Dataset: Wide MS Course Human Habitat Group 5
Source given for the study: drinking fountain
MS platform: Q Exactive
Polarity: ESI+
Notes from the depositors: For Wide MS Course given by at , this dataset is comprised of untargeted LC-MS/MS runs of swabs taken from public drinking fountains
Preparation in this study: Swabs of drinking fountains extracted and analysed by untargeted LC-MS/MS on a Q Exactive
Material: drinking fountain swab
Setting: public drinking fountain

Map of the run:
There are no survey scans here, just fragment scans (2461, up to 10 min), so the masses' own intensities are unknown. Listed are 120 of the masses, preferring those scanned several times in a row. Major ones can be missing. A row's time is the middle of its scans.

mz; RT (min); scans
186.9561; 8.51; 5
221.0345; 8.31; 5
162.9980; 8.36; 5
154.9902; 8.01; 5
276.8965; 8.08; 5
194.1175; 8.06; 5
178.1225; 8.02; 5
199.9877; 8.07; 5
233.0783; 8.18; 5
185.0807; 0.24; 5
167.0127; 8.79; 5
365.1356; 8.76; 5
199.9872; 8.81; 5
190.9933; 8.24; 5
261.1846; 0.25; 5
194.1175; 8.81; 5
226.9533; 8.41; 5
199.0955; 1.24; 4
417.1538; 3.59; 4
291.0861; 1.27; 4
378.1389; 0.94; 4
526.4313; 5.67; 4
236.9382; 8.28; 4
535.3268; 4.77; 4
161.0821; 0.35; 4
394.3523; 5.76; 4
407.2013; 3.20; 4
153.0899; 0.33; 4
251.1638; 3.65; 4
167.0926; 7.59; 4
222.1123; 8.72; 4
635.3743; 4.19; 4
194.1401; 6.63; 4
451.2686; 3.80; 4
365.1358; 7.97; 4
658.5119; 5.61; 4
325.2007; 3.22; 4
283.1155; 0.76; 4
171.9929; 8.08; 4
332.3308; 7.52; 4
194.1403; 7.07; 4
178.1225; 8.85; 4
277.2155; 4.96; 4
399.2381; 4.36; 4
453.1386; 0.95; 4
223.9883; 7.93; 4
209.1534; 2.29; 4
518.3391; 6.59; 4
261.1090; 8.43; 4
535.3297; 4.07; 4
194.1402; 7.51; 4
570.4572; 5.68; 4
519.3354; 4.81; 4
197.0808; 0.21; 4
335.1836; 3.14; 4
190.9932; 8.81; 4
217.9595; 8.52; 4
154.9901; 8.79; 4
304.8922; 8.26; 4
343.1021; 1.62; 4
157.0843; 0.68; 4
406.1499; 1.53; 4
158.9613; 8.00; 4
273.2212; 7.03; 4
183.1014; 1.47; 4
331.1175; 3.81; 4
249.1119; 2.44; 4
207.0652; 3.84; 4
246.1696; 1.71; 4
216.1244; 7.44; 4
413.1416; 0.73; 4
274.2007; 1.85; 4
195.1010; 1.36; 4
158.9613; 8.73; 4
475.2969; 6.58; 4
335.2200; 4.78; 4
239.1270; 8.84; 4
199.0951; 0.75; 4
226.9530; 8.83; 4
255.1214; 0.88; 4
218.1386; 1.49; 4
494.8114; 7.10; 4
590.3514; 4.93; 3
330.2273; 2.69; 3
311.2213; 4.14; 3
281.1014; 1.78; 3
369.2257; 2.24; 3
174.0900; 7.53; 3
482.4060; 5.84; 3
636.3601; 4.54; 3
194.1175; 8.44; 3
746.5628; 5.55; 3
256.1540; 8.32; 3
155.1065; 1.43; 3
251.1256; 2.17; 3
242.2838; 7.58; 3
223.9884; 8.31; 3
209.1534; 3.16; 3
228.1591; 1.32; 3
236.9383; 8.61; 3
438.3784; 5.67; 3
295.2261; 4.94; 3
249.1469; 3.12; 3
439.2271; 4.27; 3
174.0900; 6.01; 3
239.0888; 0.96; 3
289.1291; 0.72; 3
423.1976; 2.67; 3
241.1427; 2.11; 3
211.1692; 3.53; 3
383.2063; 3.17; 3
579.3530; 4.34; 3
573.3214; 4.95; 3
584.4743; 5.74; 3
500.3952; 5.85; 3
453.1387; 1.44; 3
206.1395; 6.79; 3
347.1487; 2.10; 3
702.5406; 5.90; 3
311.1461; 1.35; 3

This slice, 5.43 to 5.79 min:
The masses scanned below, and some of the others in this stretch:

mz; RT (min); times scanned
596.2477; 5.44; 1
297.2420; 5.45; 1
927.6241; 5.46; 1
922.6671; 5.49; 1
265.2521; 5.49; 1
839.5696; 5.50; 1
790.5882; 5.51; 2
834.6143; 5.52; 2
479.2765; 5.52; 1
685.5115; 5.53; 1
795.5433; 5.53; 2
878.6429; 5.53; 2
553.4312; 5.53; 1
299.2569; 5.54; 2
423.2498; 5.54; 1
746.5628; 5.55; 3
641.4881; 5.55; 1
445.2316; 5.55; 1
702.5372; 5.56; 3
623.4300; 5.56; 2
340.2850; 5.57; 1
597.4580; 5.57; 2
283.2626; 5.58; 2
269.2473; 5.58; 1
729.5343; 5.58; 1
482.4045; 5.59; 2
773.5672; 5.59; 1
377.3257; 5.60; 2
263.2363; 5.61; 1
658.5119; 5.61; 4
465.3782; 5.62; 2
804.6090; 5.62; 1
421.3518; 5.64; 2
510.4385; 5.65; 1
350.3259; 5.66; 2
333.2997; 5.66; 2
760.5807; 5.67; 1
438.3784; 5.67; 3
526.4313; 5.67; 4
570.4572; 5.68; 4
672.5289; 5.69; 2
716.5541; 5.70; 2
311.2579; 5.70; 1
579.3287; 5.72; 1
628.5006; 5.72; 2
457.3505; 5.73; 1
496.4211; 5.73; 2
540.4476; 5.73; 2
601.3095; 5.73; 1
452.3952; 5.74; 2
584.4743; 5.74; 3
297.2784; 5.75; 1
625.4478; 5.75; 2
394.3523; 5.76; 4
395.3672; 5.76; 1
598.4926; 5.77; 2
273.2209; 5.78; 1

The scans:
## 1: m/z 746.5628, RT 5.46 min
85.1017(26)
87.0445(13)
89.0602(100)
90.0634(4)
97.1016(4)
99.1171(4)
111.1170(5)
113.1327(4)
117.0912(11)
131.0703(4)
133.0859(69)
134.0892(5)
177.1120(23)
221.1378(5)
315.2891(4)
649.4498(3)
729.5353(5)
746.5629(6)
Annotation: [M+NH4]+ of C37H76O13; a weak lead is CCCCCCCCCCCCCOCCOCCOCCOCCOCCOCCOCCOCCOCCOCCOCCOCCO or something close to it.
Ranked candidates for C37H76O13 [M+NH4]+:
- CCCCCCCCCCCCCOCCOCCOCCOCCOCCOCCOCCOCCOCCOCCOCCOCCO (37%)
- CC(C)CCCCCCCCCCOCCOCCOCCOCCOCCOCCOCCOCCOCCOCCOCCOCCO (4%)
- other (59%)
Assigned peaks:
- 85.1017 C6H13+
- 87.0445 C4H7O2+
- 89.0602 C4H9O2+
- 111.1170 C8H15+
- 117.0912 C6H13O2+
- 131.0703 C6H11O3+
- 177.1120 C8H17O4+
- 221.1378 C10H21O5+
- 729.5353 C37H77O13+
- 746.5629 C37H80NO13+ (precursor)

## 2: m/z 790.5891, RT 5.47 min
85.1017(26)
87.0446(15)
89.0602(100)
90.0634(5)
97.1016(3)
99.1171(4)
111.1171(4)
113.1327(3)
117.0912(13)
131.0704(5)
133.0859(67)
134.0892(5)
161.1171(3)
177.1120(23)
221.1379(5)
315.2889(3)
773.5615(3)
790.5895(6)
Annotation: C39H84NO14+; most likely C39H80O14 as [M+NH4]+. No structure assigned.
Ranked candidates for C39H80O14 [M+NH4]+:
- CCCCCCCCCCCCCOCCOCCOCCOCCOCCOCCOCCOCCOCCOCCOCCOCCOCCO (45%)
- CC(C)CCCCCCCCCCOCCOCCOCCOCCOCCOCCOCCOCCOCCOCCOCCOCCOCCO (5%)
- other (50%)
Assigned peaks:
- 85.1017 C6H13+
- 87.0446 C4H7O2+
- 89.0602 C4H9O2+
- 99.1171 C7H15+
- 111.1171 C8H15+
- 117.0912 C6H13O2+
- 131.0704 C6H11O3+
- 177.1120 C8H17O4+
- 221.1379 C10H21O5+
- 790.5895 C39H84NO14+ (precursor)

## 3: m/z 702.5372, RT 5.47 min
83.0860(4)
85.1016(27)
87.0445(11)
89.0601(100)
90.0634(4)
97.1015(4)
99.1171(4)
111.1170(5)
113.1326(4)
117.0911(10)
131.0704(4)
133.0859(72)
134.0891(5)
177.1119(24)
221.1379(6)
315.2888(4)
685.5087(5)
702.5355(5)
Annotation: C35H76NO12+; most likely C35H72O12 as [M+NH4]+. No structure assigned. Class: Organooxygen compounds.
Ranked candidates for C35H72O12 [M+NH4]+:
- CCCCCCCCCCCCCOCCOCCOCCOCCOCCOCCOCCOCCOCCOCCOCCO (47%)
- CC(C)CCCCCCCCCCOCCOCCOCCOCCOCCOCCOCCOCCOCCOCCOCCO (4%)
- other (49%)
Assigned peaks:
- 85.1016 C6H13+
- 87.0445 C4H7O2+
- 89.0601 C4H9O2+
- 97.1015 C7H13+
- 111.1170 C8H15+
- 117.0911 C6H13O2+
- 177.1119 C8H17O4+
- 221.1379 C10H21O5+
- 315.2888 C19H39O3+
- 685.5087 C35H73O12+
- 702.5355 C35H76NO12+ (precursor)

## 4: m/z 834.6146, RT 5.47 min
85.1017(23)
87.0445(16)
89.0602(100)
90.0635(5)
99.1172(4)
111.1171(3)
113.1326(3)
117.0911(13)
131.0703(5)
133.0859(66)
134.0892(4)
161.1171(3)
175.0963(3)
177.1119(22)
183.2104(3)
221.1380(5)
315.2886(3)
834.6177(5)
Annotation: [M+NH4]+ of C41H84O15; a weak lead is CCCCCCCCCCCCCOCCOCCOCCOCCOCCOCCOCCOCCOCCOCCOCCOCCOCCOCCO or something close to it. Class: Organooxygen compounds.
Ranked candidates for C41H84O15 [M+NH4]+:
- CCCCCCCCCCCCCOCCOCCOCCOCCOCCOCCOCCOCCOCCOCCOCCOCCOCCOCCO (37%)
- CC(C)CCCCCCCCCCOCCOCCOCCOCCOCCOCCOCCOCCOCCOCCOCCOCCOCCOCCO (5%)
- other (58%)
Assigned peaks:
- 85.1017 C6H13+
- 87.0445 C4H7O2+
- 89.0602 C4H9O2+
- 99.1172 C7H15+
- 117.0911 C6H13O2+
- 131.0703 C6H11O3+
- 177.1119 C8H17O4+
- 221.1380 C10H21O5+
- 834.6177 C41H88NO15+ (precursor)

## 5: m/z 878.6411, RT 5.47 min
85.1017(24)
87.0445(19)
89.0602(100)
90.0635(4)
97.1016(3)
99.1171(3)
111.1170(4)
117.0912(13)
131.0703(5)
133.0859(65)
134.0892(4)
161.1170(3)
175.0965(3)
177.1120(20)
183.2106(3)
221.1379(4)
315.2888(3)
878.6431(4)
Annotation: C43H92NO16+; most likely C43H88O16 as [M+NH4]+. No structure assigned.
Ranked candidates for C43H88O16 [M+NH4]+:
- CCCCCCCCCCCCCOCCOCCOCCOCCOCCOCCOCCOCCOCCOCCOCCOCCOCCOCCOCCO (36%)
- CC(C)CCCCCCCCCCOCCOCCOCCOCCOCCOCCOCCOCCOCCOCCOCCOCCOCCOCCOCCO (7%)
- other (57%)
Assigned peaks:
- 85.1017 C6H13+
- 87.0445 C4H7O2+
- 89.0602 C4H9O2+
- 117.0912 C6H13O2+
- 131.0703 C6H11O3+
- 177.1120 C8H17O4+
- 221.1379 C10H21O5+
- 878.6431 C43H92NO16+ (precursor)

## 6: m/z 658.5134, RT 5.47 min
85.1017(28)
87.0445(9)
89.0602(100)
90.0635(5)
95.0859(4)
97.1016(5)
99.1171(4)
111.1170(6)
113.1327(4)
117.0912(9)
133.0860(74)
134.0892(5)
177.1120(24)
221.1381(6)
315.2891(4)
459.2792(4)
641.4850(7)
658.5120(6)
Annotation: [M+NH4]+ of C33H68O11; a weak lead is C13-Alcohol-10-ethoxylate, CCCCCCCCCCCCCOCCOCCOCCOCCOCCOCCOCCOCCOCCOCCO or something close to it. Class: Organooxygen compounds.
Ranked candidates for C33H68O11 [M+NH4]+:
- C13-Alcohol-10-ethoxylate, CCCCCCCCCCCCCOCCOCCOCCOCCOCCOCCOCCOCCOCCOCCO (41%)
- CC(C)CCCCCCCCCCOCCOCCOCCOCCOCCOCCOCCOCCOCCOCCO (5%)
- other (54%)
Assigned peaks:
- 85.1017 C6H13+
- 87.0445 C4H7O2+
- 89.0602 C4H9O2+
- 97.1016 C7H13+
- 99.1171 C7H15+
- 111.1170 C8H15+
- 117.0912 C6H13O2+
- 177.1120 C8H17O4+
- 221.1381 C10H21O5+
- 315.2891 C19H39O3+
- 641.4850 C33H69O11+
- 658.5120 C33H72NO11+ (precursor)

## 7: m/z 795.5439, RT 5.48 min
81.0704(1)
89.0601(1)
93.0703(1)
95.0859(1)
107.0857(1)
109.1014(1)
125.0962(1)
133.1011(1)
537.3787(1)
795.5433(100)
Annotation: Appears at about the same time as scan 2, and the two masses fit one molecule, C39H80O14, as [M+NH4]+ there and [M+Na]+ here. [M+Na]+ of C39H80O14; a weak lead is CCCCCCCCCCCCCOCCOCCOCCOCCOCCOCCOCCOCCOCCOCCOCCOCCOCCO or something close to it. Class: Organooxygen compounds. This ion alone may not settle the call.
Assigned peaks:
- 81.0704 C6H9+
- 89.0601 C4H9O2+
- 93.0703 C7H9+
- 95.0859 C7H11+
- 107.0857 C8H11+
- 109.1014 C8H13+
- 795.5433 C39H80NaO14+ (precursor)

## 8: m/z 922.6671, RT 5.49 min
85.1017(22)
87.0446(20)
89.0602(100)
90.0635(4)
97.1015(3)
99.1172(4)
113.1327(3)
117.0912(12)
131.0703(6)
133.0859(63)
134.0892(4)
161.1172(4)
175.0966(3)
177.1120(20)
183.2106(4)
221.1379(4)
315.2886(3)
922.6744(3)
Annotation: C45H96NO17+; most likely C45H92O17 as [M+NH4]+. No structure assigned. Class: Organooxygen compounds.
Ranked candidates for C45H92O17 [M+NH4]+:
- CCCCCCCCCCCCCOCCOCCOCCOCCOCCOCCOCCOCCOCCOCCOCCOCCOCCOCCOCCOCCO (41%)
- CC(C)CCCCCCCCCCOCCOCCOCCOCCOCCOCCOCCOCCOCCOCCOCCOCCOCCOCCOCCOCCO (3%)
- other (56%)
Assigned peaks:
- 85.1017 C6H13+
- 87.0446 C4H7O2+
- 89.0602 C4H9O2+
- 117.0912 C6H13O2+
- 131.0703 C6H11O3+
- 177.1120 C8H17O4+
- 183.2106 C13H27+
- 221.1379 C10H21O5+
- 922.6744 C45H96NO17+ (precursor)

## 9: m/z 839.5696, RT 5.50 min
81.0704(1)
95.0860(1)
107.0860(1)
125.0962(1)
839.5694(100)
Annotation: Elutes with scan 4, and the two masses fit one molecule, C41H84O15, as [M+NH4]+ there and [M+Na]+ here. The ion is then C41H84NaO15+.
Assigned peaks:
- 81.0704 C6H9+
- 95.0860 C7H11+
- 107.0860 C8H11+
- 839.5694 C41H84NaO15+ (precursor)

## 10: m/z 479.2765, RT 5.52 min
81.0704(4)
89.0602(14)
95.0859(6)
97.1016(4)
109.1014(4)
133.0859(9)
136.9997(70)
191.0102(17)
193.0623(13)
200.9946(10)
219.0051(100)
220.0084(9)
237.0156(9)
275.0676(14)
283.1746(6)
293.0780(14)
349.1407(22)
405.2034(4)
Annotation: Formula candidates: C23H44O8P+ 0.71. Top candidate: [M+H]+ of C23H43O8P. Assuming C23H44O8P+: peaks explained: 405.2034 C19H34O7P+, 349.1407 C15H26O7P+, 293.0780 C11H18O7P+, 237.0156 C7H10O7P+, 219.0051 C7H8O6P+, 200.9946 C7H6O5P+, 193.0623 C7H14O4P+, 191.0102 C6H8O5P+, 136.9997 C3H6O4P+, 109.1014 C8H13+, 97.1016 C7H13+, 95.0859 C7H11+, 89.0602 C4H9O2+, 81.0704 C6H9+. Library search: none.

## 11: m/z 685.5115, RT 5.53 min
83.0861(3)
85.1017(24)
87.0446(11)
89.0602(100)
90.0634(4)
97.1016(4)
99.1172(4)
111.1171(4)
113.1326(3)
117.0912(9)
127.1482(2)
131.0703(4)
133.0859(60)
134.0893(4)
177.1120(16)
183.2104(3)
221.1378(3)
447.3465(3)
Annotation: Comes out with scan 3, and the two masses fit one molecule, C35H72O12, as [M+NH4]+ there and [M+H]+ here. The ion is then C35H73O12+.
Assigned peaks:
- 85.1017 C6H13+
- 87.0446 C4H7O2+
- 89.0602 C4H9O2+
- 117.0912 C6H13O2+
- 177.1120 C8H17O4+

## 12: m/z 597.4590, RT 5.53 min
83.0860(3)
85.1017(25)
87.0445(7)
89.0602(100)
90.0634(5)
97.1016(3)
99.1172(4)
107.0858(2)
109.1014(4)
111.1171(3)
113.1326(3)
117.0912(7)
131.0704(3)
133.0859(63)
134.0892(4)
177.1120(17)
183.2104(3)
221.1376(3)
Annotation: Fragments with one fitting formula: 117.0912 C6H13O2+, 89.0602 C4H9O2+, 87.0445 C4H7O2+, 85.1017 C6H13+. Often a marker: 89.0602 (polyethylene glycol unit); isomers are possible. Formula candidates: C31H65O10+ 0.14; C30H66N2O7P+ 0.09. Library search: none.

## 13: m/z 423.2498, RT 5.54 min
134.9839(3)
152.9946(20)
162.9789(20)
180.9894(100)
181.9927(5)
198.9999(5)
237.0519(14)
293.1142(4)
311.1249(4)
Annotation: [M+H]+ of C20H39O7P, probably dibutyl 2-dibutoxyphosphorylbutanedioate, CCCCOC(=O)CC(C(=O)OCCCC)P(=O)(OCCCC)OCCCC.
Ranked candidates for C20H39O7P [M+H]+:
- dibutyl 2-dibutoxyphosphorylbutanedioate, CCCCOC(=O)CC(C(=O)OCCCC)P(=O)(OCCCC)OCCCC (75%)
- other (25%)
Assigned peaks:
- 152.9946 C3H6O5P+
- 162.9789 C4H4O5P+
- 180.9894 C4H6O6P+
- 198.9999 C4H8O7P+
- 237.0519 C8H14O6P+
- 311.1249 C12H24O7P+

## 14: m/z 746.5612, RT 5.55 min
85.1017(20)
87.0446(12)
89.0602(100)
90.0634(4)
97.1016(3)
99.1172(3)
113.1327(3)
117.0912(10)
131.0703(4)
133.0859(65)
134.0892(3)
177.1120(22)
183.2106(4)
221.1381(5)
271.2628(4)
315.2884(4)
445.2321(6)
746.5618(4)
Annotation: [M+NH4]+ of C37H76O13; a weak lead is CCCCCCCCCCCCCOCCOCCOCCOCCOCCOCCOCCOCCOCCOCCOCCOCCO or something close to it.
Ranked candidates for C37H76O13 [M+NH4]+:
- CCCCCCCCCCCCCOCCOCCOCCOCCOCCOCCOCCOCCOCCOCCOCCOCCO (37%)
- CC(C)CCCCCCCCCCOCCOCCOCCOCCOCCOCCOCCOCCOCCOCCOCCOCCO (4%)
- other (59%)
Assigned peaks:
- 85.1017 C6H13+
- 87.0446 C4H7O2+
- 89.0602 C4H9O2+
- 117.0912 C6H13O2+
- 131.0703 C6H11O3+
- 177.1120 C8H17O4+
- 183.2106 C13H27+
- 221.1381 C10H21O5+
- 271.2628 C17H35O2+
- 746.5618 C37H80NO13+ (precursor)

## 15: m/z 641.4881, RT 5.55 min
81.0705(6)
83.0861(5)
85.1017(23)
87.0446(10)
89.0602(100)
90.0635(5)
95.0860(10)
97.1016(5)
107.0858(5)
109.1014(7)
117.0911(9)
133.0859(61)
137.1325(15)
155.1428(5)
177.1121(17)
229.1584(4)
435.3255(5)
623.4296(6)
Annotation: Fragments with one fitting formula: 137.1325 C10H17+, 117.0911 C6H13O2+, 109.1014 C8H13+, 107.0858 C8H11+, 97.1016 C7H13+, 95.0860 C7H11+, 89.0602 C4H9O2+, 87.0446 C4H7O2+, 85.1017 C6H13+, 83.0861 C6H11+, 81.0705 C6H9+. Often a marker: 89.0602 (polyethylene glycol unit); isomers are possible. No formula scored well. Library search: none.

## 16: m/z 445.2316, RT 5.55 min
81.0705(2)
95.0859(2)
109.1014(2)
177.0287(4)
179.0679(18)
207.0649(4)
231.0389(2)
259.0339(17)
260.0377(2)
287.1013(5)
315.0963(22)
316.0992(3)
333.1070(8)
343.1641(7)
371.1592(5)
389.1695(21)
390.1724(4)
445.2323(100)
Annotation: Elutes with scan 13, and the two masses fit one molecule, C20H39O7P, as [M+H]+ there and [M+Na]+ here. [M+Na]+ of C20H39O7P; best candidate, uncertain: dibutyl 2-dibutoxyphosphorylbutanedioate, CCCCOC(=O)CC(C(=O)OCCCC)P(=O)(OCCCC)OCCCC. Class: Organic phosphonic acids and derivatives.
Ranked candidates for C20H39O7P [M+Na]+:
- dibutyl 2-dibutoxyphosphorylbutanedioate, CCCCOC(=O)CC(C(=O)OCCCC)P(=O)(OCCCC)OCCCC (52%)
- CC(C)COC(=O)CC(C(=O)OCC(C)C)P(=O)(OCC(C)C)OCC(C)C (in silico) (6%)
- other (42%)
Assigned peaks:
- 81.0705 C6H9+
- 95.0859 C7H11+
- 109.1014 C8H13+
- 177.0287 C4H11NaO4P+
- 179.0679 C8H12NaO3+
- 207.0649 C11H11O4+
- 231.0389 C7H13NaO5P+
- 259.0339 C8H13NaO6P+
- 287.1013 C11H21NaO5P+
- 315.0963 C12H21NaO6P+
- 333.1070 C12H23NaO7P+
- 343.1641 C15H29NaO5P+
- 371.1592 C16H29NaO6P+
- 389.1695 C16H31NaO7P+
- 445.2323 C20H39NaO7P+ (precursor)

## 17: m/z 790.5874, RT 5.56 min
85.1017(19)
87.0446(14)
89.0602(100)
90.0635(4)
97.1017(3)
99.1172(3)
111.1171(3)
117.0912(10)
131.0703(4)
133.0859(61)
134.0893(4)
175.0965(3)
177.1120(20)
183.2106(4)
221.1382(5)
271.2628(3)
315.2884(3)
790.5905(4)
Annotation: Comes out with scan 7, and the two masses fit one molecule, C39H80O14, as [M+Na]+ there and [M+NH4]+ here. The ion is then C39H84NO14+.
Ranked candidates for C39H80O14 [M+NH4]+:
- CCCCCCCCCCCCCOCCOCCOCCOCCOCCOCCOCCOCCOCCOCCOCCOCCOCCO (45%)
- CC(C)CCCCCCCCCCOCCOCCOCCOCCOCCOCCOCCOCCOCCOCCOCCOCCOCCO (5%)
- other (50%)
Assigned peaks:
- 85.1017 C6H13+
- 87.0446 C4H7O2+
- 89.0602 C4H9O2+
- 117.0912 C6H13O2+
- 131.0703 C6H11O3+
- 177.1120 C8H17O4+
- 221.1382 C10H21O5+
- 790.5905 C39H84NO14+ (precursor)

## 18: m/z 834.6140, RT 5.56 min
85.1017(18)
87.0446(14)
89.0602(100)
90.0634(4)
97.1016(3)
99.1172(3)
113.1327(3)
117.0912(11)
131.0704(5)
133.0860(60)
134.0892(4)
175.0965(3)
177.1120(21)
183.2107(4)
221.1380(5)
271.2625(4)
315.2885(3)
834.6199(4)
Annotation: [M+NH4]+ of C41H84O15; a weak lead is CCCCCCCCCCCCCOCCOCCOCCOCCOCCOCCOCCOCCOCCOCCOCCOCCOCCOCCO or something close to it. Class: Organooxygen compounds.
Ranked candidates for C41H84O15 [M+NH4]+:
- CCCCCCCCCCCCCOCCOCCOCCOCCOCCOCCOCCOCCOCCOCCOCCOCCOCCOCCO (37%)
- CC(C)CCCCCCCCCCOCCOCCOCCOCCOCCOCCOCCOCCOCCOCCOCCOCCOCCOCCO (5%)
- other (58%)
Assigned peaks:
- 85.1017 C6H13+
- 87.0446 C4H7O2+
- 89.0602 C4H9O2+
- 117.0912 C6H13O2+
- 131.0704 C6H11O3+
- 177.1120 C8H17O4+
- 221.1380 C10H21O5+
- 271.2625 C17H35O2+
- 834.6199 C41H88NO15+ (precursor)

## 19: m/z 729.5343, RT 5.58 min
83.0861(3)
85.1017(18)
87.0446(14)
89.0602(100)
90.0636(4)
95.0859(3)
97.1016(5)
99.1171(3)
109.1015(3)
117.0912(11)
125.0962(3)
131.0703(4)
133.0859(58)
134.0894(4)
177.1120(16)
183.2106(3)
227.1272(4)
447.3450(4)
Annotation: Appears at about the same time as scan 1, and the two masses fit one molecule, C37H76O13, as [M+NH4]+ there and [M+H]+ here. That would make the ion C37H77O13+.
Ranked candidates for C37H76O13 [M+H]+:
- CCCCCCCCCCCCCOCCOCCOCCOCCOCCOCCOCCOCCOCCOCCOCCOCCO (29%)
- CC(C)CCCCCCCCCCOCCOCCOCCOCCOCCOCCOCCOCCOCCOCCOCCOCCO (5%)
- CCCCCCC(CCCCC)COCCOCCOCCOCCOCCOCCOCCOCCOCCOCCOCCOCCO (4%)
- CCCCCCCC(CCCCC)OCCOCCOCCOCCOCCOCCOCCOCCOCCOCCOCCOCCO (4%)
- other (58%)
Assigned peaks:
- 85.1017 C6H13+
- 87.0446 C4H7O2+
- 89.0602 C4H9O2+
- 97.1016 C7H13+
- 117.0912 C6H13O2+
- 177.1120 C8H17O4+
- 227.1272 C12H19O4+

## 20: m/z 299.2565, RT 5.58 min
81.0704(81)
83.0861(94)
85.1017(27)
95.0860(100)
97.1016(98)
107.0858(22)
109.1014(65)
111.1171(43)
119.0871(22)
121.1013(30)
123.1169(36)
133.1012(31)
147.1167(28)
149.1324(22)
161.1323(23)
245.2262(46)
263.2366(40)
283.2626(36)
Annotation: C18H35O3+; most likely C18H34O3 as [M+H]+. No structure assigned.
Ranked candidates for C18H34O3 [M+H]+:
- FA 18:1+1O, CCCCCCCCC1OC1CCCCCCCC(=O)O (31%)
- 10-Oxooctadecanoic acid, CCCCCCCCC(=O)CCCCCCCCC(=O)O (5%)
- 12-Oxooctadecanoic acid, CCCCCCC(=O)CCCCCCCCCCC(=O)O (4%)
- other (60%)
Assigned peaks:
- 81.0704 C6H9+
- 83.0861 C6H11+
- 85.1017 C6H13+
- 95.0860 C7H11+
- 97.1016 C7H13+
- 107.0858 C8H11+
- 109.1014 C8H13+
- 111.1171 C8H15+
- 123.1169 C9H15+
- 147.1167 C11H15+
- 149.1324 C11H17+
- 161.1323 C12H17+
- 245.2262 C18H29+
- 263.2366 C18H31O+

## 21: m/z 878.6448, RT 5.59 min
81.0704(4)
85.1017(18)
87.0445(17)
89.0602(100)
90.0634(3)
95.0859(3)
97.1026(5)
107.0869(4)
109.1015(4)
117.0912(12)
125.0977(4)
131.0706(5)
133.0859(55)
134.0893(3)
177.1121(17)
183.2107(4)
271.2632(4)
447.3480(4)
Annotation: C43H92NO16+; most likely C43H88O16 as [M+NH4]+. No structure assigned.
Ranked candidates for C43H88O16 [M+NH4]+:
- CCCCCCCCCCCCCOCCOCCOCCOCCOCCOCCOCCOCCOCCOCCOCCOCCOCCOCCOCCO (36%)
- CC(C)CCCCCCCCCCOCCOCCOCCOCCOCCOCCOCCOCCOCCOCCOCCOCCOCCOCCOCCO (7%)
- other (57%)
Assigned peaks:
- 85.1017 C6H13+
- 87.0445 C4H7O2+
- 89.0602 C4H9O2+
- 109.1015 C8H13+
- 117.0912 C6H13O2+
- 131.0706 C6H11O3+
- 177.1121 C8H17O4+

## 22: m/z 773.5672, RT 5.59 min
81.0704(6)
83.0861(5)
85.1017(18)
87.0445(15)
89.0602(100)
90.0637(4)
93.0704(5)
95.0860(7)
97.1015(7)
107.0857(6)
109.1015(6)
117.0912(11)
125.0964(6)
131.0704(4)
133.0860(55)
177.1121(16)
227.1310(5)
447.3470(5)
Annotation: Fragments with one fitting formula: 117.0912 C6H13O2+, 109.1015 C8H13+, 107.0857 C8H11+, 97.1015 C7H13+, 95.0860 C7H11+, 89.0602 C4H9O2+, 87.0445 C4H7O2+, 85.1017 C6H13+, 83.0861 C6H11+, 81.0704 C6H9+. Often a marker: 89.0602 (polyethylene glycol unit); isomers are possible. No formula scored well. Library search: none.

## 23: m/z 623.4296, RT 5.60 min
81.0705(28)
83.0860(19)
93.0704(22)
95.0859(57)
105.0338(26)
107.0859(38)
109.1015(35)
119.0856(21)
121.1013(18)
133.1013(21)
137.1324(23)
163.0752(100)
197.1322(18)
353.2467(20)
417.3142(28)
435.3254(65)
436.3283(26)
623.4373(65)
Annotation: Formula candidates: C39H59O6+ 0.86. Top candidate: [M+H]+ of C39H58O6. Assuming C39H59O6+: assigned ions: 435.3254 C30H43O2+, 417.3142 C30H41O+, 353.2467 C24H33O2+, 197.1322 C15H17+, 163.0752 C10H11O2+, 137.1324 C10H17+, 119.0856 C9H11+, 109.1015 C8H13+, 107.0859 C8H11+, 105.0338 C7H5O+, 95.0859 C7H11+, 93.0704 C7H9+, 83.0860 C6H11+, 81.0705 C6H9+. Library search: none.

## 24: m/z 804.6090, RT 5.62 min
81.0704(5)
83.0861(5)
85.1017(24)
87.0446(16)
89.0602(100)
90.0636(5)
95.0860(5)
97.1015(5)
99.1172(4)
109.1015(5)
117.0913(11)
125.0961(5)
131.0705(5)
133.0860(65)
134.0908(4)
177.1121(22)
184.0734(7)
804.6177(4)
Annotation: Fragments with one fitting formula: 131.0705 C6H11O3+, 117.0913 C6H13O2+, 97.1015 C7H13+, 89.0602 C4H9O2+, 87.0446 C4H7O2+, 85.1017 C6H13+, 83.0861 C6H11+. Often a marker: 89.0602 (polyethylene glycol unit); isomers are possible. No formula scored well. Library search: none.

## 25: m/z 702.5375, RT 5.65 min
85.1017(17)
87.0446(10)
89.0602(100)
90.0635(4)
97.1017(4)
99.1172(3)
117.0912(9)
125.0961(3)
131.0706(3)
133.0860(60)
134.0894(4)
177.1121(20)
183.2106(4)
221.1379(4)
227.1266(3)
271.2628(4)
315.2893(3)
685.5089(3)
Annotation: C35H76NO12+; most likely C35H72O12 as [M+NH4]+. No structure assigned. Class: Organooxygen compounds.
Ranked candidates for C35H72O12 [M+NH4]+:
- CCCCCCCCCCCCCOCCOCCOCCOCCOCCOCCOCCOCCOCCOCCOCCO (47%)
- CC(C)CCCCCCCCCCOCCOCCOCCOCCOCCOCCOCCOCCOCCOCCOCCO (4%)
- other (49%)
Assigned peaks:
- 85.1017 C6H13+
- 87.0446 C4H7O2+
- 89.0602 C4H9O2+
- 97.1017 C7H13+
- 117.0912 C6H13O2+
- 177.1121 C8H17O4+
- 221.1379 C10H21O5+

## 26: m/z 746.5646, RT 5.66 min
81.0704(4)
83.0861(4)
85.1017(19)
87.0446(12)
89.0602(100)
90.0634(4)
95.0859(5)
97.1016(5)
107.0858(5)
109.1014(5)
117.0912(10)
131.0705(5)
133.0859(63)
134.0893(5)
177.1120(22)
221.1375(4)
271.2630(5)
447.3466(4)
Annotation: [M+NH4]+ of C37H76O13; a weak lead is CCCCCCCCCCCCCOCCOCCOCCOCCOCCOCCOCCOCCOCCOCCOCCOCCO or something close to it.
Ranked candidates for C37H76O13 [M+NH4]+:
- CCCCCCCCCCCCCOCCOCCOCCOCCOCCOCCOCCOCCOCCOCCOCCOCCO (37%)
- CC(C)CCCCCCCCCCOCCOCCOCCOCCOCCOCCOCCOCCOCCOCCOCCOCCO (4%)
- other (59%)
Assigned peaks:
- 81.0704 C6H9+
- 83.0861 C6H11+
- 85.1017 C6H13+
- 87.0446 C4H7O2+
- 89.0602 C4H9O2+
- 95.0859 C7H11+
- 97.1016 C7H13+
- 107.0858 C8H11+
- 109.1014 C8H13+
- 117.0912 C6H13O2+
- 131.0705 C6H11O3+
- 177.1120 C8H17O4+
- 221.1375 C10H21O5+
- 271.2630 C17H35O2+

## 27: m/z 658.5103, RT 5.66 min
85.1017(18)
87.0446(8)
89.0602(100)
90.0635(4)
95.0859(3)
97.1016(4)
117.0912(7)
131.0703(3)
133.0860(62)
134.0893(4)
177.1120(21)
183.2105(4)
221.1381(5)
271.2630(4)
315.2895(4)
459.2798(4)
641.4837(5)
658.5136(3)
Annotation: [M+NH4]+ of C33H68O11; a weak lead is C13-Alcohol-10-ethoxylate, CCCCCCCCCCCCCOCCOCCOCCOCCOCCOCCOCCOCCOCCOCCO or something close to it. Class: Organooxygen compounds.
Ranked candidates for C33H68O11 [M+NH4]+:
- C13-Alcohol-10-ethoxylate, CCCCCCCCCCCCCOCCOCCOCCOCCOCCOCCOCCOCCOCCOCCO (41%)
- CC(C)CCCCCCCCCCOCCOCCOCCOCCOCCOCCOCCOCCOCCOCCO (5%)
- other (54%)
Assigned peaks:
- 85.1017 C6H13+
- 87.0446 C4H7O2+
- 89.0602 C4H9O2+
- 97.1016 C7H13+
- 117.0912 C6H13O2+
- 177.1120 C8H17O4+
- 221.1381 C10H21O5+
- 271.2630 C17H35O2+
- 641.4837 C33H69O11+
- 658.5136 C33H72NO11+ (precursor)

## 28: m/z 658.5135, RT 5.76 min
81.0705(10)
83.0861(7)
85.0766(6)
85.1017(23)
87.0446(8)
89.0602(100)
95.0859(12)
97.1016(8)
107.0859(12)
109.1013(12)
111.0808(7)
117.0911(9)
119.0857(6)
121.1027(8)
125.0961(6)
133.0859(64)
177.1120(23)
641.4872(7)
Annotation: Fragments with one fitting formula: 119.0857 C9H11+, 117.0911 C6H13O2+, 111.0808 C7H11O+, 109.1013 C8H13+, 107.0859 C8H11+, 97.1016 C7H13+, 95.0859 C7H11+, 89.0602 C4H9O2+, 87.0446 C4H7O2+, 85.1017 C6H13+, 85.0766 C4H9N2+, 83.0861 C6H11+, 81.0705 C6H9+. Often a marker: 89.0602 (polyethylene glycol unit); isomers are possible. No formula scored well. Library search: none.

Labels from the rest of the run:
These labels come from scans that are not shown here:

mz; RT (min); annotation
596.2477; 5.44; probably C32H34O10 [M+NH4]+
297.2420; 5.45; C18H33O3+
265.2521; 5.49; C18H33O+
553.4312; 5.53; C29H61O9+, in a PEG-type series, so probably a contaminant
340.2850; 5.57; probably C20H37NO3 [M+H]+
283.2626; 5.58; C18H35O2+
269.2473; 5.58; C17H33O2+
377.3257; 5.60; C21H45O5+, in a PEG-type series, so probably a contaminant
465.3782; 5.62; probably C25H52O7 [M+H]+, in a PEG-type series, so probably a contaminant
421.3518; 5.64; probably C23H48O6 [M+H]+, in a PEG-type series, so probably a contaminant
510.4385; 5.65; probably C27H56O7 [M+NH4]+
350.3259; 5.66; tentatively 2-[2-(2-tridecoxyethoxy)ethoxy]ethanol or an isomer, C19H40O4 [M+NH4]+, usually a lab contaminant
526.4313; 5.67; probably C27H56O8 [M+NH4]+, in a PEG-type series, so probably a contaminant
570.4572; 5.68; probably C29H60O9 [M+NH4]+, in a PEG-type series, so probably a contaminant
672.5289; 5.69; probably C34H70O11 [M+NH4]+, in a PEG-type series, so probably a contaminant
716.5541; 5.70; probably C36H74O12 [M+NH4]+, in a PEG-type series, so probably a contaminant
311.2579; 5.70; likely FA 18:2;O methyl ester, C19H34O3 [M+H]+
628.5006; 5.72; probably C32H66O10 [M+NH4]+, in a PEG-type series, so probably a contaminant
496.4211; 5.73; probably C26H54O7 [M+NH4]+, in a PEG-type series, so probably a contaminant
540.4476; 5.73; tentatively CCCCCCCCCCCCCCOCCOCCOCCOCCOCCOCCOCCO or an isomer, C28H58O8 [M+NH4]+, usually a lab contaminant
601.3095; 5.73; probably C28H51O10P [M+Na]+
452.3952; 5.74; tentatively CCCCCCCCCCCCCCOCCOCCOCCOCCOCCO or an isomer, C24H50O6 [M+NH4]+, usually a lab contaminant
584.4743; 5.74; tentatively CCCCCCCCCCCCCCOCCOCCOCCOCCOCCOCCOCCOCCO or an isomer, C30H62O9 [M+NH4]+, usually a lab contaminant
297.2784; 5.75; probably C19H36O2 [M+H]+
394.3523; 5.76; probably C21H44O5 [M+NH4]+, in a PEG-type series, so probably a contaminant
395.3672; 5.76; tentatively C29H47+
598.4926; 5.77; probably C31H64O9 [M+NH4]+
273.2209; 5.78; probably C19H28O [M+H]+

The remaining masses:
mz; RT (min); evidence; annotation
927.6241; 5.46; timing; probably [M+Na]+ of the molecule that gives 922.6671 (C45H92O17)
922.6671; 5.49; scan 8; probably C45H92O17 [M+NH4]+
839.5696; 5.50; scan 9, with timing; probably [M+Na]+ of the molecule that gives 834.6143 (C41H84O15), usually a lab contaminant
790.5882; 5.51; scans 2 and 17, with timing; probably [M+NH4]+ of the molecule that gives 795.5433 (C39H80O14), usually a lab contaminant
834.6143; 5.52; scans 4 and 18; tentatively CCCCCCCCCCCCCOCCOCCOCCOCCOCCOCCOCCOCCOCCOCCOCCOCCOCCOCCO or an isomer, C41H84O15 [M+NH4]+, usually a lab contaminant
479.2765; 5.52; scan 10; unknown
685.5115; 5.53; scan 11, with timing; probably [M+H]+ of the molecule that gives 702.5372 (C35H72O12)
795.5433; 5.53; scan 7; tentatively CCCCCCCCCCCCCOCCOCCOCCOCCOCCOCCOCCOCCOCCOCCOCCOCCOCCO or an isomer, C39H80O14 [M+Na]+, usually a lab contaminant
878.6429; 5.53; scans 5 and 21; probably C43H88O16 [M+NH4]+
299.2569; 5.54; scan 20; probably C18H34O3 [M+H]+
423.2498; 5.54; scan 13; likely dibutyl 2-dibutoxyphosphorylbutanedioate, C20H39O7P [M+H]+, usually a lab contaminant
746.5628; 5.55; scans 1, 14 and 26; tentatively CCCCCCCCCCCCCOCCOCCOCCOCCOCCOCCOCCOCCOCCOCCOCCOCCO or an isomer, C37H76O13 [M+NH4]+, usually a lab contaminant
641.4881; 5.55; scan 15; unknown
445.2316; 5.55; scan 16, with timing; probably [M+Na]+ of the molecule that gives 423.2498 (likely dibutyl 2-dibutoxyphosphorylbutanedioate), usually a lab contaminant
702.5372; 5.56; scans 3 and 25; probably C35H72O12 [M+NH4]+
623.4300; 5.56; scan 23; unknown
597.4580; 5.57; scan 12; unknown
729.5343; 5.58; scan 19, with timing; probably [M+H]+ of the molecule that gives 746.5628 (C37H76O13), usually a lab contaminant
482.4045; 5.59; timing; probably [M+NH4]+ of the molecule that gives 465.3782 (C25H52O7), in a PEG-type series, so probably a contaminant
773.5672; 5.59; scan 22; unknown
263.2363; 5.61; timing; probably [M+H-2H2O]+ of the molecule that gives 299.2569 (C18H34O3)
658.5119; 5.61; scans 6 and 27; tentatively C13-Alcohol-10-ethoxylate or an isomer, C33H68O11 [M+NH4]+, usually a lab contaminant
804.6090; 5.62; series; likely an ethoxylated polymer, one of a series 44.026 Da apart in neutral mass
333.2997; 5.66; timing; probably [M+H]+ of the molecule that gives 350.3259 (tentatively 2-[2-(2-tridecoxyethoxy)ethoxy]ethanol or an isomer), usually a lab contaminant
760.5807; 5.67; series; likely an ethoxylated polymer, one of a series 44.026 Da apart in neutral mass
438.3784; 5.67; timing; probably [M+NH4]+ of the molecule that gives 421.3518 (C23H48O6), in a PEG-type series, so probably a contaminant
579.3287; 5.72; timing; probably [M+H]+ of the molecule that gives 601.3095 (C28H51O10P)
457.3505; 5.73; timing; probably [M+Na]+ of the molecule that gives 452.3952 (tentatively CCCCCCCCCCCCCCOCCOCCOCCOCCOCCO or an isomer), usually a lab contaminant
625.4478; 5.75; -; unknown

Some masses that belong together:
- At 5.49 min, 2 masses probably come from one molecule, C45H92O17: 922.6671 [M+NH4]+ and 927.6241 [M+Na]+.
- At 5.52 min, 2 masses probably come from one molecule, tentatively CCCCCCCCCCCCCOCCOCCOCCOCCOCCOCCOCCOCCOCCOCCOCCOCCOCCOCCO or an isomer (C41H84O15), usually a lab contaminant: 834.6143 [M+NH4]+ and 839.5696 [M+Na]+.
- At 5.53 min, 2 masses probably come from one molecule, tentatively CCCCCCCCCCCCCOCCOCCOCCOCCOCCOCCOCCOCCOCCOCCOCCOCCOCCO or an isomer (C39H80O14), usually a lab contaminant: 795.5433 [M+Na]+ and 790.5882 [M+NH4]+.
- At 5.54 min, 2 masses probably come from one molecule, C18H34O3: 299.2569 [M+H]+ and 263.2363 [M+H-2H2O]+.
- At 5.54 min, 2 masses probably come from one molecule, likely dibutyl 2-dibutoxyphosphorylbutanedioate (C20H39O7P), usually a lab contaminant: 423.2498 [M+H]+ and 445.2316 [M+Na]+.
- At 5.55 min, 2 masses probably come from one molecule, tentatively CCCCCCCCCCCCCOCCOCCOCCOCCOCCOCCOCCOCCOCCOCCOCCOCCO or an isomer (C37H76O13), usually a lab contaminant: 746.5628 [M+NH4]+ and 729.5343 [M+H]+.
- At 5.56 min, 2 masses probably come from one molecule, C35H72O12: 702.5372 [M+NH4]+ and 685.5115 [M+H]+.
- At 5.62 min, 2 masses probably come from one molecule, C25H52O7, in a PEG-type series, so probably a contaminant: 465.3782 [M+H]+ and 482.4045 [M+NH4]+.
- At 5.64 min, 2 masses probably come from one molecule, C23H48O6, in a PEG-type series, so probably a contaminant: 421.3518 [M+H]+ and 438.3784 [M+NH4]+.
- At 5.66 min, 2 masses probably come from one molecule, tentatively 2-[2-(2-tridecoxyethoxy)ethoxy]ethanol or an isomer (C19H40O4), usually a lab contaminant: 350.3259 [M+NH4]+ and 333.2997 [M+H]+.
- At 5.73 min, 2 masses probably come from one molecule, C28H51O10P: 601.3095 [M+Na]+ and 579.3287 [M+H]+.
- At 5.74 min, 2 masses probably come from one molecule, tentatively CCCCCCCCCCCCCCOCCOCCOCCOCCOCCO or an isomer (C24H50O6), usually a lab contaminant: 452.3952 [M+NH4]+ and 457.3505 [M+Na]+.